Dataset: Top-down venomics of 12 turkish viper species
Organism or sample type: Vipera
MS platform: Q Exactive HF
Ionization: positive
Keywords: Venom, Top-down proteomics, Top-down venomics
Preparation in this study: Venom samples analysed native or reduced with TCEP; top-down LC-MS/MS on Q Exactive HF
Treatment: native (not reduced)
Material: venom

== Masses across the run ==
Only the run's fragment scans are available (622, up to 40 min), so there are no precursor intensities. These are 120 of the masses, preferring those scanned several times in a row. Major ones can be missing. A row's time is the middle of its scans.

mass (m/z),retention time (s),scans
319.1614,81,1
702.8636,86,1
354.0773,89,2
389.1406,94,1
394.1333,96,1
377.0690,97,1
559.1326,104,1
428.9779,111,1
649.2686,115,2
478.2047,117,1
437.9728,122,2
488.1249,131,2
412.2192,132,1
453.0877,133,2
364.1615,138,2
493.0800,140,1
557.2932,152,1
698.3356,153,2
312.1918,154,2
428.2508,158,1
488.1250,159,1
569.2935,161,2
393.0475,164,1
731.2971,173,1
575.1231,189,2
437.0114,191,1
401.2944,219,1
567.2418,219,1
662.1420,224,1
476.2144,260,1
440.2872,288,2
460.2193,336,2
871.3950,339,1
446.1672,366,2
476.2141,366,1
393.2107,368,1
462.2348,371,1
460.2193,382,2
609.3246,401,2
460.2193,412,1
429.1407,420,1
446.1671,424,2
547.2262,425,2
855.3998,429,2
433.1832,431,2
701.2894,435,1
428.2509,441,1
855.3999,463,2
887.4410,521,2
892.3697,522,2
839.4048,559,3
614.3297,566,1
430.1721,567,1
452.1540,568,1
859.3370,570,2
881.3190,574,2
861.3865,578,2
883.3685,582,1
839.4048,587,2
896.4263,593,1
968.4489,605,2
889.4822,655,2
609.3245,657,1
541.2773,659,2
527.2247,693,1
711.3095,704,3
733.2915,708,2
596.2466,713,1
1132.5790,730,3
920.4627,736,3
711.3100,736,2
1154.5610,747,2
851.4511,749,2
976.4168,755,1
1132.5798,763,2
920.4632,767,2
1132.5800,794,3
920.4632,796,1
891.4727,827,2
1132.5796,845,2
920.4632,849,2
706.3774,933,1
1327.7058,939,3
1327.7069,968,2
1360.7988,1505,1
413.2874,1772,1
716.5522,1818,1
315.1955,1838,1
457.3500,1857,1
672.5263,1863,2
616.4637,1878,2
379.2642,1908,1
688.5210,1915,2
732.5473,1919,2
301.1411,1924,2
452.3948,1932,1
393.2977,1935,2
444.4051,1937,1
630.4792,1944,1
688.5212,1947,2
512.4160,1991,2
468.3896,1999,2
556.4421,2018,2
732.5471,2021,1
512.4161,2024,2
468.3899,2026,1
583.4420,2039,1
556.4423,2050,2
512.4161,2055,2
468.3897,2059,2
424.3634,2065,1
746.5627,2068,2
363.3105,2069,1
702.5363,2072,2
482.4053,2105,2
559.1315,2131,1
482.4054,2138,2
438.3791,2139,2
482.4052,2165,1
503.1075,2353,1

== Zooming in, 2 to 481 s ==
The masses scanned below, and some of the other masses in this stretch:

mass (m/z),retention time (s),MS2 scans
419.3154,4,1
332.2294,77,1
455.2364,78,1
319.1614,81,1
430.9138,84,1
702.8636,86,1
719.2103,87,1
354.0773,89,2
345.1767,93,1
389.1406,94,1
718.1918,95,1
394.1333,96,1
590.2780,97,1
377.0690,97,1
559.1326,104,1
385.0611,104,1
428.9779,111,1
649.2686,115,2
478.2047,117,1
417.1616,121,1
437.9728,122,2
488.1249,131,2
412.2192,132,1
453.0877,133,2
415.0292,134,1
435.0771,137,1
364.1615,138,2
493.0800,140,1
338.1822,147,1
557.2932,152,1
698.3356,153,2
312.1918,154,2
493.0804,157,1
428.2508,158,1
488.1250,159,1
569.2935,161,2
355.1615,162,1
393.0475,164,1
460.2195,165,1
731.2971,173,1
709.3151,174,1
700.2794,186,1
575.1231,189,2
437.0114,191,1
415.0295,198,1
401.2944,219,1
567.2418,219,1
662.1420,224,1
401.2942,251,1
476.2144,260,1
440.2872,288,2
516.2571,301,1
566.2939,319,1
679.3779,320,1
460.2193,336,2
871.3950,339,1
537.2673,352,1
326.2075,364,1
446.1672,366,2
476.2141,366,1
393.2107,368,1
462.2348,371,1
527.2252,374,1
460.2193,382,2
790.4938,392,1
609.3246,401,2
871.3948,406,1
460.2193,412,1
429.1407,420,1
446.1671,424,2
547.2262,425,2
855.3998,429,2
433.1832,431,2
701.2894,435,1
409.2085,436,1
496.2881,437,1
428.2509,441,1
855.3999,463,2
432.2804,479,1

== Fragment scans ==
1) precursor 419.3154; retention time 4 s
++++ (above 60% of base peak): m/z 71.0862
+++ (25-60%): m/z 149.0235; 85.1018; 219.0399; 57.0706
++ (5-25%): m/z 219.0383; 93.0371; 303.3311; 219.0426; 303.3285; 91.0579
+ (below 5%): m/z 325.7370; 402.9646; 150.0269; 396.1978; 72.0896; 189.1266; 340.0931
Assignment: Ion C26H43O4+, likely [M+H]+ of C26H42O4; structure open. (p = 0.99). Class: Benzene and substituted derivatives.
Structure candidates for C26H42O4 [M+H]+, most likely first:
Maxacalcitol, C=C1C(=CC=C2CCCC3(C)C2CCC3C(C)OCCC(C)(C)O)CC(O)CC1O 34%
Diisononyl phthalate, CC(C)CCCCCCOC(=O)c1ccccc1C(=O)OCCCCCCC(C)C 10%
Octyl decyl phthalate, CCCCCCCCCCOC(=O)c1ccccc1C(=O)OCCCCCCCC 6%
Dinonyl phthalate, CCCCCCCCCOC(=O)c1ccccc1C(=O)OCCCCCCCCC 4%
other 46%
Peak formulas, by exact mass:
57.0706 C4H9+
71.0862 C5H11+
85.1018 C6H13+
149.0235 C8H5O3+

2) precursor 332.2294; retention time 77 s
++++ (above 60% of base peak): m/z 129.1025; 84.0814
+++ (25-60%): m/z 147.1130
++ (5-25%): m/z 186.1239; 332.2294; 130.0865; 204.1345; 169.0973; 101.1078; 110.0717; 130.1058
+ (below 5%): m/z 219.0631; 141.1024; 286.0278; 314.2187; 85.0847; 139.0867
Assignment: [M+H]+ of C14H29N5O4; a weak lead is H-Lys-Gly-Lys-OH, NCCCCC(N)C(=O)NCC(=O)NC(CCCCN)C(=O)O or something close to it. (p = 0.52).
Peak formulas, by exact mass:
84.0814 C5H10N+
101.1078 C5H13N2+
110.0717 C5H8N3+
129.1025 C6H13N2O+
130.0865 C6H12NO2+
147.1130 C6H15N2O2+
169.0973 C8H13N2O2+
186.1239 C8H16N3O2+
204.1345 C8H18N3O3+
332.2294 C14H30N5O4+ precursor

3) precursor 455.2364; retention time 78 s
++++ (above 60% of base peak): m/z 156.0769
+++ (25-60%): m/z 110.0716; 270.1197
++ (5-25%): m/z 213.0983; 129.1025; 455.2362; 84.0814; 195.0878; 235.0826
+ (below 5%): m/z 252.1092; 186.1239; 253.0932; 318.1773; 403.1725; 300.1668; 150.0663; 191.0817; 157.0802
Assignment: Ion C18H31N8O6+, likely [M+H]+ of C18H30N8O6; structure open. (p = 1.00). Class: Polypeptides.
Peak formulas, by exact mass:
84.0814 C5H10N+
110.0716 C5H8N3+
129.1025 C6H13N2O+
156.0769 C6H10N3O2+
186.1239 C8H16N3O2+
195.0878 C8H11N4O2+
213.0983 C8H13N4O3+
235.0826 C10H11N4O3+
252.1092 C10H14N5O3+
270.1197 C10H16N5O4+
455.2362 C18H31N8O6+ precursor

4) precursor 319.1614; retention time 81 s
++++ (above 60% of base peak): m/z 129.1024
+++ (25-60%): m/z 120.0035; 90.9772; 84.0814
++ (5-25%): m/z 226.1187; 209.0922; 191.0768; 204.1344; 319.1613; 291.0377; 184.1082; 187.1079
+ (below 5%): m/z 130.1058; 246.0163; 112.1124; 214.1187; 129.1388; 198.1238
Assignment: Likely Asp-Lys-Gly, NCCCCC(NC(=O)C(N)CC(=O)O)C(=O)NCC(=O)O or a close isomer (C12H22N4O6, [M+H]+). (p = 0.73).
Peak formulas, by exact mass:
84.0814 C5H10N+
112.1124 C7H14N+
129.1024 C6H13N2O+
129.1388 C7H17N2+
184.1082 C8H14N3O2+
187.1079 C8H15N2O3+
191.0768 C5H11N4O4+
204.1344 C8H18N3O3+
209.0922 C10H13N2O3+
214.1187 C9H16N3O3+
226.1187 C10H16N3O3+ (loss of C2H7NO3)
319.1613 C12H23N4O6+ precursor

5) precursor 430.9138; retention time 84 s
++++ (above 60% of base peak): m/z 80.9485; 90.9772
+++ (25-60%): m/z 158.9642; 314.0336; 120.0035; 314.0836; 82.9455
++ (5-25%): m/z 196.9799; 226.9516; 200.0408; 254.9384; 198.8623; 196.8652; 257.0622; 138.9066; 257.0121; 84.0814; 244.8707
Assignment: Reads as salt cluster ion. This scan alone may not settle the call. (p = 0.83)

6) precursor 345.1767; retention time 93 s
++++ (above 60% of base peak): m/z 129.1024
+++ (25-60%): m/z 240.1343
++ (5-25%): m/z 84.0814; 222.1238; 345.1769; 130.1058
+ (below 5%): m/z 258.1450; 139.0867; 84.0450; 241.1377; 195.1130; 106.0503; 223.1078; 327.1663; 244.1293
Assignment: Ion C14H25N4O6+, likely [M+H]+ of C14H24N4O6; structure open. (p = 0.89). Class: Polypeptides.
Structure candidates, most likely first:
NCCCCC(NC(=O)C1CCC(=O)N1)C(=O)NC(CO)C(=O)O as [M+H]+ 45%
Glu-Lys-Ser, NCCCCC(NC(=O)C(N)CCC(=O)O)C(=O)NC(CO)C(=O)O as [M+H-H2O]+ 24%
other 31%
Peak formulas, by exact mass:
84.0814 C5H10N+
129.1024 C6H13N2O+
222.1238 C11H16N3O2+
240.1343 C11H18N3O3+
258.1450 C11H20N3O4+ (loss of C3H5NO2)
345.1769 C14H25N4O6+ precursor

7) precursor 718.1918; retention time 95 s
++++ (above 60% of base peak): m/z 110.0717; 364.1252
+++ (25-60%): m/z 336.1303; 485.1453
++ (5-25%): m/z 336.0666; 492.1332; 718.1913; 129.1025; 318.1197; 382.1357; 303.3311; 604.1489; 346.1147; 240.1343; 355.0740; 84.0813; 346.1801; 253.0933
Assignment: Fragments with one fitting formula: 129.1025 C6H13N2O+, 110.0717 C5H8N3+, 84.0813 C5H10N+. Possible markers: 110.0717 (histidine immonium).

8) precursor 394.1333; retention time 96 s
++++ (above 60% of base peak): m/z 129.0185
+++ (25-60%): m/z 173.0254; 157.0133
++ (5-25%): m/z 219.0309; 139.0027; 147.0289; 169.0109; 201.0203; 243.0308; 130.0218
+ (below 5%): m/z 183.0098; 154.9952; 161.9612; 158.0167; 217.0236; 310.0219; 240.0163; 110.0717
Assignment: Fragments with one fitting formula: 157.0133 C6H5O5+, 147.0289 C5H7O5+, 129.0185 C5H5O4+.

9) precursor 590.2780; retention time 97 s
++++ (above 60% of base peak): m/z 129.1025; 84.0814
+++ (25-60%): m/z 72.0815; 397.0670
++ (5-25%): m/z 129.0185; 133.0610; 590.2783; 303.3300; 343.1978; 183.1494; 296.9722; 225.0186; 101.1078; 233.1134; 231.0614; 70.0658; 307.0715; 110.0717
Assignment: Fragments with one fitting formula: 129.1025 C6H13N2O+, 129.0185 C5H5O4+, 110.0717 C5H8N3+, 101.1078 C5H13N2+.

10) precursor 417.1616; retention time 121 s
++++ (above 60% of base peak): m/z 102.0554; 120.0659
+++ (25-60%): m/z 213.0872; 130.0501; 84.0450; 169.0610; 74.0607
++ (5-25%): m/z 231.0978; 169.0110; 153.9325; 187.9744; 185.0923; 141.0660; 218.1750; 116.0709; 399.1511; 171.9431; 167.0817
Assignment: Ion C16H25N4O9+, likely [M+H]+ of C16H24N4O9; structure open. (p = 0.70).
Structure candidates for C16H26N4O10 [M+H-H2O]+, most likely first:
CC(O)C(NC(=O)C(CCC(=O)O)NC(=O)CNC(=O)C(N)CCC(=O)O)C(=O)O (in silico) 10%
other 90%
Peak formulas, by exact mass:
74.0607 C3H8NO+
84.0450 C4H6NO+
102.0554 C4H8NO2+
116.0709 C5H10NO2+
120.0659 C4H10NO3+
130.0501 C5H8NO3+
141.0660 C6H9N2O2+
167.0817 C8H11N2O2+
169.0110 C5H3N3O4+•
169.0610 C7H9N2O3+
185.0923 C8H13N2O3+
213.0872 C9H13N2O4+
231.0978 C9H15N2O5+
399.1511 C16H23N4O8+ (loss of H2O)

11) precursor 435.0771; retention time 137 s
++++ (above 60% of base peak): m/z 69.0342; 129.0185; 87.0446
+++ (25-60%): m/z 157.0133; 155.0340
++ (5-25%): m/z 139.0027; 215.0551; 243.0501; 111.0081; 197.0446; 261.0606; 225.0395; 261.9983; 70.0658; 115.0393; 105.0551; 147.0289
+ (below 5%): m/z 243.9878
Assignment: Ion C16H19O14+, likely [M+H]+ of C16H18O14; structure open. (p = 0.74). Class: Carboxylic acids and derivatives.
Structure candidates for C16H18O14 [M+H]+, most likely first:
O=C(CC1(O)CC(=O)OC1=O)OCC(O)C(O)COC(=O)CC1(O)CC(=O)OC1=O (in silico) 7%
O=C(O)CC(O)(CC(=O)OCC#CCOC(=O)CC(O)(CC(=O)O)C(=O)O)C(=O)O (in silico) 4%
other 89%
Peak formulas, by exact mass:
69.0342 C4H5O+
87.0446 C4H7O2+
105.0551 C4H9O3+
111.0081 C5H3O3+
115.0393 C5H7O3+
129.0185 C5H5O4+
147.0289 C5H7O5+
155.0340 C7H7O4+
157.0133 C6H5O5+
197.0446 C9H9O5+
215.0551 C9H11O6+
225.0395 C10H9O6+
243.0501 C10H11O7+
261.0606 C10H13O8+

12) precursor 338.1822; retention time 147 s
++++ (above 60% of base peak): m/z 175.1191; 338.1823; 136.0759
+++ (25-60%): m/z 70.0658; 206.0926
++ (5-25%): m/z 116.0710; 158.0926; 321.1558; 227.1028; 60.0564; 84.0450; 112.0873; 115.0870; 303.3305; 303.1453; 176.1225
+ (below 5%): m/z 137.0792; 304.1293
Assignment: Likely Kyotorphin, N=C(N)NCCCC(NC(=O)C(N)Cc1ccc(O)cc1)C(=O)O or a close isomer (C15H23N5O4, [M+H]+). (p = 0.79). Class: Carboxylic acids and derivatives.
Peak formulas, by exact mass:
70.0658 C4H8N+
84.0450 C4H6NO+
112.0873 C5H10N3+
115.0870 C5H11N2O+
116.0710 C5H10NO2+
136.0759 C8H10NO+
158.0926 C6H12N3O2+
175.1191 C6H15N4O2+
206.0926 C10H12N3O2+
227.1028 C10H15N2O4+
303.1453 C15H19N4O3+ (loss of H2O + NH3)
321.1558 C15H21N4O4+ (loss of NH3)
338.1823 C15H24N5O4+ precursor

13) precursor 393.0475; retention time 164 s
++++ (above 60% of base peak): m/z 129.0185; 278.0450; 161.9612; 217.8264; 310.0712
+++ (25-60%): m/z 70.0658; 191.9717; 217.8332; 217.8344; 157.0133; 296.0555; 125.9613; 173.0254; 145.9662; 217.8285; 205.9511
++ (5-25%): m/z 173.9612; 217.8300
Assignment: Reads as inorganic or metal-containing ion. This scan alone may not settle the call. (p = 0.76)

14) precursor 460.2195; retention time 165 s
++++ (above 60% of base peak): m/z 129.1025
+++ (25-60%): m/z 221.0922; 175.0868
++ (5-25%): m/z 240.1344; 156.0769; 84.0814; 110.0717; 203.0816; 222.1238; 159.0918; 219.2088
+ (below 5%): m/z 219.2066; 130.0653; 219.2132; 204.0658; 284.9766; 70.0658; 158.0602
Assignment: Ion C22H30N5O6+, likely [M+H]+ of C22H29N5O6; structure open. (p = 0.90). Class: Carboxylic acids and derivatives.
Structure candidates for C22H29N5O6 [M+H]+, most likely first:
NCCCCC(NC(=O)C1CCC(=O)N1)C(=O)NC(Cc1c[nH]c2ccc(O)cc12)C(=O)O (in silico) 17%
NCCCCC(NC(=O)C1CCC(=O)N1)C(=O)NC(CC1C(=O)Nc2ccccc21)C(=O)O (in silico) 3%
other 80%
Peak formulas, by exact mass:
84.0814 C5H10N+
110.0717 C5H8N3+
129.1025 C6H13N2O+
130.0653 C9H8N+
156.0769 C6H10N3O2+
159.0918 C10H11N2+
175.0868 C10H11N2O+
203.0816 C11H11N2O2+
221.0922 C11H13N2O3+
222.1238 C11H16N3O2+
240.1344 C11H18N3O3+

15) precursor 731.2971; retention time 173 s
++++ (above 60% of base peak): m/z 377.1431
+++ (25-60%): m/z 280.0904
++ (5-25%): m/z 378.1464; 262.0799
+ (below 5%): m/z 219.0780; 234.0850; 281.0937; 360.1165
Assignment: Ion formula probably C30H44N8NaO12+. Another ion of the same compound would help confirm this. (p = 0.59).
Peak formulas, by exact mass:
262.0799 C10H13N3NaO4+
280.0904 C10H15N3NaO5+

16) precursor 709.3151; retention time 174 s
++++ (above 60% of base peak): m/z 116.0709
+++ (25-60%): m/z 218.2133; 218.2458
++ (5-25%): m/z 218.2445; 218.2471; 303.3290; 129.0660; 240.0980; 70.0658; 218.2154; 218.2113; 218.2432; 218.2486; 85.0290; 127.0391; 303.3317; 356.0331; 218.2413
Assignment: Ion formula probably C30H45N8O12+. Another ion of the same compound would help confirm this.

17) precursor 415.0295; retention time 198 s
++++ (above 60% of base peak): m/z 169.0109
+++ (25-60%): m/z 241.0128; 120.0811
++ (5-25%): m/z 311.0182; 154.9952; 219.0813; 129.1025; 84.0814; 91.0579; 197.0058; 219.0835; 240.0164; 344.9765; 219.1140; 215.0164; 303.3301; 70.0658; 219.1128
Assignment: Fragments with one fitting formula: 129.1025 C6H13N2O+, 120.0811 C8H10N+, 84.0814 C5H10N+. Possible markers: 120.0811 (phenylalanine immonium).

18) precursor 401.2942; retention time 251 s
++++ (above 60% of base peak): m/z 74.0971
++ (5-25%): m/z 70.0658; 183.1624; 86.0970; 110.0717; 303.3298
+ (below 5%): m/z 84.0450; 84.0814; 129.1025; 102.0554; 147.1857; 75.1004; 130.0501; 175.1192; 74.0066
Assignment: Fragments with one fitting formula: 110.0717 C5H8N3+, 86.0970 C5H12N+.

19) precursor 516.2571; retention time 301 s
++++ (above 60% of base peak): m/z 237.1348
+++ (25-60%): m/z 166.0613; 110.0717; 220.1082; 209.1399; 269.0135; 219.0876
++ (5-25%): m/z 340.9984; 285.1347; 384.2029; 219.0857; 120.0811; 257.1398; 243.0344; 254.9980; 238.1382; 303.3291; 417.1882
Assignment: Ion C24H34N7O6+, likely [M+H]+ of C24H33N7O6; structure open. (p = 0.83). Class: Polypeptides.
Peak formulas, by exact mass:
110.0717 C5H8N3+
120.0811 C8H10N+
166.0613 C7H8N3O2+
209.1399 C10H17N4O+
219.0857 C9H15O6+
219.0876 C10H11N4O2+
220.1082 C11H14N3O2+
237.1348 C11H17N4O2+
257.1398 C14H17N4O+
285.1347 C15H17N4O2+
384.2029 C20H26N5O3+
417.1882 C19H25N6O5+ (loss of C5H9NO)

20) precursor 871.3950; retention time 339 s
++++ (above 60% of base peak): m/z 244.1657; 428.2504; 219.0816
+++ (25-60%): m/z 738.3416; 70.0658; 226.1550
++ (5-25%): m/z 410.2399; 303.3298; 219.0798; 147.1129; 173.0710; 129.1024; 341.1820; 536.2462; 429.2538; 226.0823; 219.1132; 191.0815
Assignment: Fragments with one fitting formula: 147.1129 C6H15N2O2+, 129.1024 C6H13N2O+.

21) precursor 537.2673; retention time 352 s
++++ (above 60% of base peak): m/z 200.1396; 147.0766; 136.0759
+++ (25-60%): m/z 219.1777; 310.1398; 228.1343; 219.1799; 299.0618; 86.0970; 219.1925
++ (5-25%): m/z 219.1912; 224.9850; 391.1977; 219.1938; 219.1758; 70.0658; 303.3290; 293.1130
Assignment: Ion C24H37N6O8+, likely [M+H]+ of C24H36N6O8; structure open. (p = 0.75). Class: Polypeptides.
Peak formulas, by exact mass:
70.0658 C4H8N+
86.0970 C5H12N+
136.0759 C8H10NO+
147.0766 C5H11N2O3+
200.1396 C9H18N3O2+
219.1925 C8H23N6O+
219.1938 C8H23N6O+
228.1343 C10H18N3O3+
293.1130 C14H17N2O5+
299.0618 C10H11N4O7+
310.1398 C14H20N3O5+
391.1977 C19H27N4O5+

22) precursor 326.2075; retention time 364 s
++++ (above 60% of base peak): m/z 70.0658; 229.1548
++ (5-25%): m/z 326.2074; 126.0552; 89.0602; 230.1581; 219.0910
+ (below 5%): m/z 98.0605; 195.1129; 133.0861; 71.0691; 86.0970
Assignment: [M+H]+ of C16H27N3O4; a weak lead is Pro-Pro-Ile, CCC(C)C(NC(=O)C1CCCN1C(=O)C1CCCN1)C(=O)O or something close to it. (p = 0.52). Class: Polypeptides.
Structure candidates for C16H27N3O4 [M+H]+, most likely first:
Pro-Pro-Ile, CCC(C)C(NC(=O)C1CCCN1C(=O)C1CCCN1)C(=O)O 10%
Pro-Pro-Leu, CC(C)CC(NC(=O)C1CCCN1C(=O)C1CCCN1)C(=O)O 8%
other 82%
Peak formulas, by exact mass:
70.0658 C4H8N+
98.0605 C5H8NO+
126.0552 C6H8NO2+
229.1548 C11H21N2O3+ (loss of C5H7NO)
326.2074 C16H28N3O4+ precursor

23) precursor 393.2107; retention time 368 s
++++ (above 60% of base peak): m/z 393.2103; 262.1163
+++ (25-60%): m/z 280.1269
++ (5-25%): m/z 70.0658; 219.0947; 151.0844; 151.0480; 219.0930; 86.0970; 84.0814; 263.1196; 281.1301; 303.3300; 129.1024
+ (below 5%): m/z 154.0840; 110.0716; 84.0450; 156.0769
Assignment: Ion C17H30N4NaO5+, likely [M+Na]+ of C17H30N4O5; structure open. (p = 0.83).
Peak formulas, by exact mass:
70.0658 C4H8N+
84.0814 C5H10N+
86.0970 C5H12N+
129.1024 C6H13N2O+
151.0480 C5H8N2NaO2+
151.0844 C6H12N2NaO+
154.0840 C6H13NNaO2+
219.0947 C6H16N2NaO5+
262.1163 C11H17N3NaO3+
280.1269 C11H19N3NaO4+
393.2103 C17H30N4NaO5+ precursor

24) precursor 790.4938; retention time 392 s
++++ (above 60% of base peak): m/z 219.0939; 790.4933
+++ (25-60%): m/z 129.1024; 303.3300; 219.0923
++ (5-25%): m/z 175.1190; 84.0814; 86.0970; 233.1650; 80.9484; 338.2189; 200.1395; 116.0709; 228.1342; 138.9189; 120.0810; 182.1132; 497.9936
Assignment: Fragments with one fitting formula: 129.1024 C6H13N2O+, 120.0810 C8H10N+, 116.0709 C5H10NO2+, 86.0970 C5H12N+, 84.0814 C5H10N+. Possible markers: 84.0814 (lysine or pipecolate immonium).

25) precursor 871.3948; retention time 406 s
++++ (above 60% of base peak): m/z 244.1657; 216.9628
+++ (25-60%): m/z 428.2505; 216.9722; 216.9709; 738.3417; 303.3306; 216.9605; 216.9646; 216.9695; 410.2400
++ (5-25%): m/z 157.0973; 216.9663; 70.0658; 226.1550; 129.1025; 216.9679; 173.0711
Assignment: Fragments with one fitting formula: 157.0973 C7H13N2O2+, 129.1025 C6H13N2O+.

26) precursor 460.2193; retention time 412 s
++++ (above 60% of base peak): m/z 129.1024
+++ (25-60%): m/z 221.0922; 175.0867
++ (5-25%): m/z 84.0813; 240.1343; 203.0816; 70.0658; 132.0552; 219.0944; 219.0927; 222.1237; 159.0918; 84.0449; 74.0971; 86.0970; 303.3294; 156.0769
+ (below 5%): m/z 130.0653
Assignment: Ion C22H30N5O6+, likely [M+H]+ of C22H29N5O6; structure open. (p = 0.89). Class: Carboxylic acids and derivatives.
Structure candidates for C22H29N5O6 [M+H]+, most likely first:
NCCCCC(NC(=O)C1CCC(=O)N1)C(=O)NC(Cc1c[nH]c2ccc(O)cc12)C(=O)O (in silico) 17%
NCCCCC(NC(=O)C1CCC(=O)N1)C(=O)NC(CC1C(=O)Nc2ccccc21)C(=O)O (in silico) 3%
other 80%
Peak formulas, by exact mass:
70.0658 C4H8N+
74.0971 C4H12N+
84.0449 C4H6NO+
84.0813 C5H10N+
86.0970 C5H12N+
129.1024 C6H13N2O+
130.0653 C9H8N+
132.0552 C7H6N3+
156.0769 C6H10N3O2+
159.0918 C10H11N2+
175.0867 C10H11N2O+
203.0816 C11H11N2O2+
219.0927 C15H11N2+
221.0922 C11H13N2O3+
222.1237 C11H16N3O2+
240.1343 C11H18N3O3+

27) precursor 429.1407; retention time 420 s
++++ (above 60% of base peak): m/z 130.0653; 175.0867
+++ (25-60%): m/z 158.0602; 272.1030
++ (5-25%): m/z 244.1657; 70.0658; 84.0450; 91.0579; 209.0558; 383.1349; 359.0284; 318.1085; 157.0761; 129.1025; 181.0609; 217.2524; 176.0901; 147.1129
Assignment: Ion formula probably C20H21N4O7+. Another ion of the same compound would help confirm this. (p = 0.71).
Peak formulas, by exact mass:
70.0658 C4H8N+
84.0450 C4H6NO+
129.1025 C6H13N2O+
130.0653 C9H8N+
157.0761 C10H9N2+
158.0602 C10H8NO+
175.0867 C10H11N2O+
181.0609 C8H9N2O3+
209.0558 C9H9N2O4+
272.1030 C14H14N3O3+
318.1085 C15H16N3O5+
383.1349 C19H19N4O5+ (loss of CH2O2)

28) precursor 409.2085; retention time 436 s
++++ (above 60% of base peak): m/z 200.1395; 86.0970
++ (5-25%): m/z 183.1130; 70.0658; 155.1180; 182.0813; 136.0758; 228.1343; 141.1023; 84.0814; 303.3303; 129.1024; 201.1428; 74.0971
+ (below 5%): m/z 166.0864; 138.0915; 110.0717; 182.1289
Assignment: [M+H]+ of C19H28N4O6; a weak lead is Asn-Ile-Tyr, CCC(C)C(NC(=O)C(N)CC(N)=O)C(=O)NC(Cc1ccc(O)cc1)C(=O)O or something close to it. (p = 0.52). Class: Polypeptides.
Structure candidates for C19H28N4O6 [M+H]+, most likely first:
Asn-Ile-Tyr, CCC(C)C(NC(=O)C(N)CC(N)=O)C(=O)NC(Cc1ccc(O)cc1)C(=O)O 18%
Asn-Leu-Tyr, CC(C)CC(NC(=O)C(N)CC(N)=O)C(=O)NC(Cc1ccc(O)cc1)C(=O)O 4%
Ile-Asn-Tyr, CCC(C)C(N)C(=O)NC(CC(N)=O)C(=O)NC(Cc1ccc(O)cc1)C(=O)O 4%
other 74%
Peak formulas, by exact mass:
70.0658 C4H8N+
74.0971 C4H12N+
84.0814 C5H10N+
86.0970 C5H12N+
129.1024 C6H13N2O+
136.0758 C8H10NO+
138.0915 C8H12NO+
141.1023 C7H13N2O+
155.1180 C8H15N2O+
166.0864 C9H12NO2+
182.0813 C9H12NO3+
183.1130 C9H15N2O2+
200.1395 C9H18N3O2+
228.1343 C10H18N3O3+

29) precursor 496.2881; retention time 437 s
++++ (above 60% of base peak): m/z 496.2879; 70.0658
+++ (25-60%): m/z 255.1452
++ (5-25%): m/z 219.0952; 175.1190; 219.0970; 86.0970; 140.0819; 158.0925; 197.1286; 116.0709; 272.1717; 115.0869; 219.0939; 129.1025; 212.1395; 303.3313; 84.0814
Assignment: Ion formula probably C22H38N7O6+. (p = 0.51).
Peak formulas, by exact mass:
70.0658 C4H8N+
84.0814 C5H10N+
86.0970 C5H12N+
115.0869 C5H11N2O+
116.0709 C5H10NO2+
129.1025 C6H13N2O+
140.0819 C6H10N3O+
158.0925 C6H12N3O2+
175.1190 C6H15N4O2+
197.1286 C10H17N2O2+
212.1395 C10H18N3O2+
219.0970 C8H15N2O5+
255.1452 C11H19N4O3+
272.1717 C11H22N5O3+
496.2879 C22H38N7O6+ precursor

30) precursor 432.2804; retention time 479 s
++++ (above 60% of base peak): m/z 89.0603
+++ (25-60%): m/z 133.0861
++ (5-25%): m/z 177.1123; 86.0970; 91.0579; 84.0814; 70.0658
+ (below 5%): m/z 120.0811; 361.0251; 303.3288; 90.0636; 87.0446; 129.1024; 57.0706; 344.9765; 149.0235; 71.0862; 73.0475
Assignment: Likely Nonaethylene glycol, OCCOCCOCCOCCOCCOCCOCCOCCOCCO (C18H38O10, [M+NH4]+). (p = 0.83). Class: Organooxygen compounds.
Structure candidates for C18H38O10 [M+NH4]+, most likely first:
Nonaethylene glycol, OCCOCCOCCOCCOCCOCCOCCOCCOCCO 83%
other 17%
Peak formulas, by exact mass:
89.0603 C4H9O2+ from *CCOCCO
133.0861 C6H13O3+ from *CCOCCOCCO
177.1123 C8H17O4+ from *CCOCCOCCOCCO

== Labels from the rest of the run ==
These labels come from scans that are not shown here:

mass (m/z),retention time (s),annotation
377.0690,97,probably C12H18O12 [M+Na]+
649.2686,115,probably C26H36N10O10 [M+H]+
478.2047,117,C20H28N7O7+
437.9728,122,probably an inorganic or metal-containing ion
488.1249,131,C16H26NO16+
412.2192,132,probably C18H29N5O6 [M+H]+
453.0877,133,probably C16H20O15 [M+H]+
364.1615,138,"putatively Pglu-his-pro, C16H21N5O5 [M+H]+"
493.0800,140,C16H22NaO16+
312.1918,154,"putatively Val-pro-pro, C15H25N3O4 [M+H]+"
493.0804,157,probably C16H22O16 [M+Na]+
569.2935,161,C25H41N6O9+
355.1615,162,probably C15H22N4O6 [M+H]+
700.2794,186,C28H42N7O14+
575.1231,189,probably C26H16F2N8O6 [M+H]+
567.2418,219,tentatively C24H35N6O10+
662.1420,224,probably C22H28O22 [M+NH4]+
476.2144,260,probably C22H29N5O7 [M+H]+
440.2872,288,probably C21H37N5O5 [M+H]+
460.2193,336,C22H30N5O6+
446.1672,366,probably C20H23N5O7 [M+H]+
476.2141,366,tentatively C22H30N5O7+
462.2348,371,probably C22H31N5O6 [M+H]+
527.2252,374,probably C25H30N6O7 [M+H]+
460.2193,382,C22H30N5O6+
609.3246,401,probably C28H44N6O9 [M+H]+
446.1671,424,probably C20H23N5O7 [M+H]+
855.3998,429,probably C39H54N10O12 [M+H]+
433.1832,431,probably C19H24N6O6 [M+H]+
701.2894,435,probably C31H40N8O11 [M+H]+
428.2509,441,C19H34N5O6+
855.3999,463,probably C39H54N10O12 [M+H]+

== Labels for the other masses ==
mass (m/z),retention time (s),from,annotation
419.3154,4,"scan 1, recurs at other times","probably C26H42O4 [M+H]+ (perhaps background, or a peak's tail)"
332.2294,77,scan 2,"tentatively H-Lys-Gly-Lys-OH or an isomer, C14H29N5O4 [M+H]+"
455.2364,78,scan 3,probably C18H30N8O6 [M+H]+
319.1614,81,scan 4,"likely Asp-Lys-Gly or an isomer, C12H22N4O6 [M+H]+"
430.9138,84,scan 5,probably a salt cluster ion
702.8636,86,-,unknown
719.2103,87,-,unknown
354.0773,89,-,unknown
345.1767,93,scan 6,probably C14H24N4O6 [M+H]+
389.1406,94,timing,probably [M+2Na-H]+ of the molecule that gives 345.1767 (C14H24N4O6)
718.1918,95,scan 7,unknown
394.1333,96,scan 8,unknown
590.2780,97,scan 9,unknown
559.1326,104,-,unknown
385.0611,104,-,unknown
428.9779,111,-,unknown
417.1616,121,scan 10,probably C16H24N4O9 [M+H]+
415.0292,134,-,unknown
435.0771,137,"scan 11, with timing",probably [M+H-H2O]+ of the molecule that gives 453.0877 (C16H20O15)
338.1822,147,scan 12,"likely Kyotorphin or an isomer, C15H23N5O4 [M+H]+"
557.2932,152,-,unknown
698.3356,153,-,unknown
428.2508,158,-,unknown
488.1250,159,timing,probably [M+NH4]+ of the molecule that gives 493.0804 (C16H22O16)
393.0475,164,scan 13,probably an inorganic or metal-containing ion
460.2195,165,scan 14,probably C22H29N5O6 [M+H]+
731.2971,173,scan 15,tentatively C30H44N8NaO12+
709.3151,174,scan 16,tentatively C30H45N8O12+
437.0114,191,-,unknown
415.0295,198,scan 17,unknown
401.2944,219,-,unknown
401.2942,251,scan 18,unknown
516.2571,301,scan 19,probably C24H33N7O6 [M+H]+
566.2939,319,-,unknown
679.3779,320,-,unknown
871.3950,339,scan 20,unknown
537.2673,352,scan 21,probably C24H36N6O8 [M+H]+
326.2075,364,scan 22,"tentatively Pro-Pro-Ile or an isomer, C16H27N3O4 [M+H]+"
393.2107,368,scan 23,probably C17H30N4O5 [M+Na]+
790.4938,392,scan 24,unknown
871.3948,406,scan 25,unknown
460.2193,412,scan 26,probably C22H29N5O6 [M+H]+
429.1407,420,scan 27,tentatively C20H21N4O7+
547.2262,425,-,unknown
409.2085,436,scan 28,"tentatively Asn-Ile-Tyr or an isomer, C19H28N4O6 [M+H]+"
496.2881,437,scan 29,tentatively C22H38N7O6+
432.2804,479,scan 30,"likely Nonaethylene glycol, C18H38O10 [M+NH4]+, usually a lab contaminant"

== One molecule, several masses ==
- At 93 s, 2 masses probably come from one molecule, C14H24N4O6: 345.1767 [M+H]+ and 389.1406 [M+2Na-H]+.
- At 133 s, 2 masses probably come from one molecule, C16H20O15: 453.0877 [M+H]+ and 435.0771 [M+H-H2O]+.
- At 157 s, 2 masses probably come from one molecule, C16H22O16: 493.0804 [M+Na]+ and 488.1250 [M+NH4]+.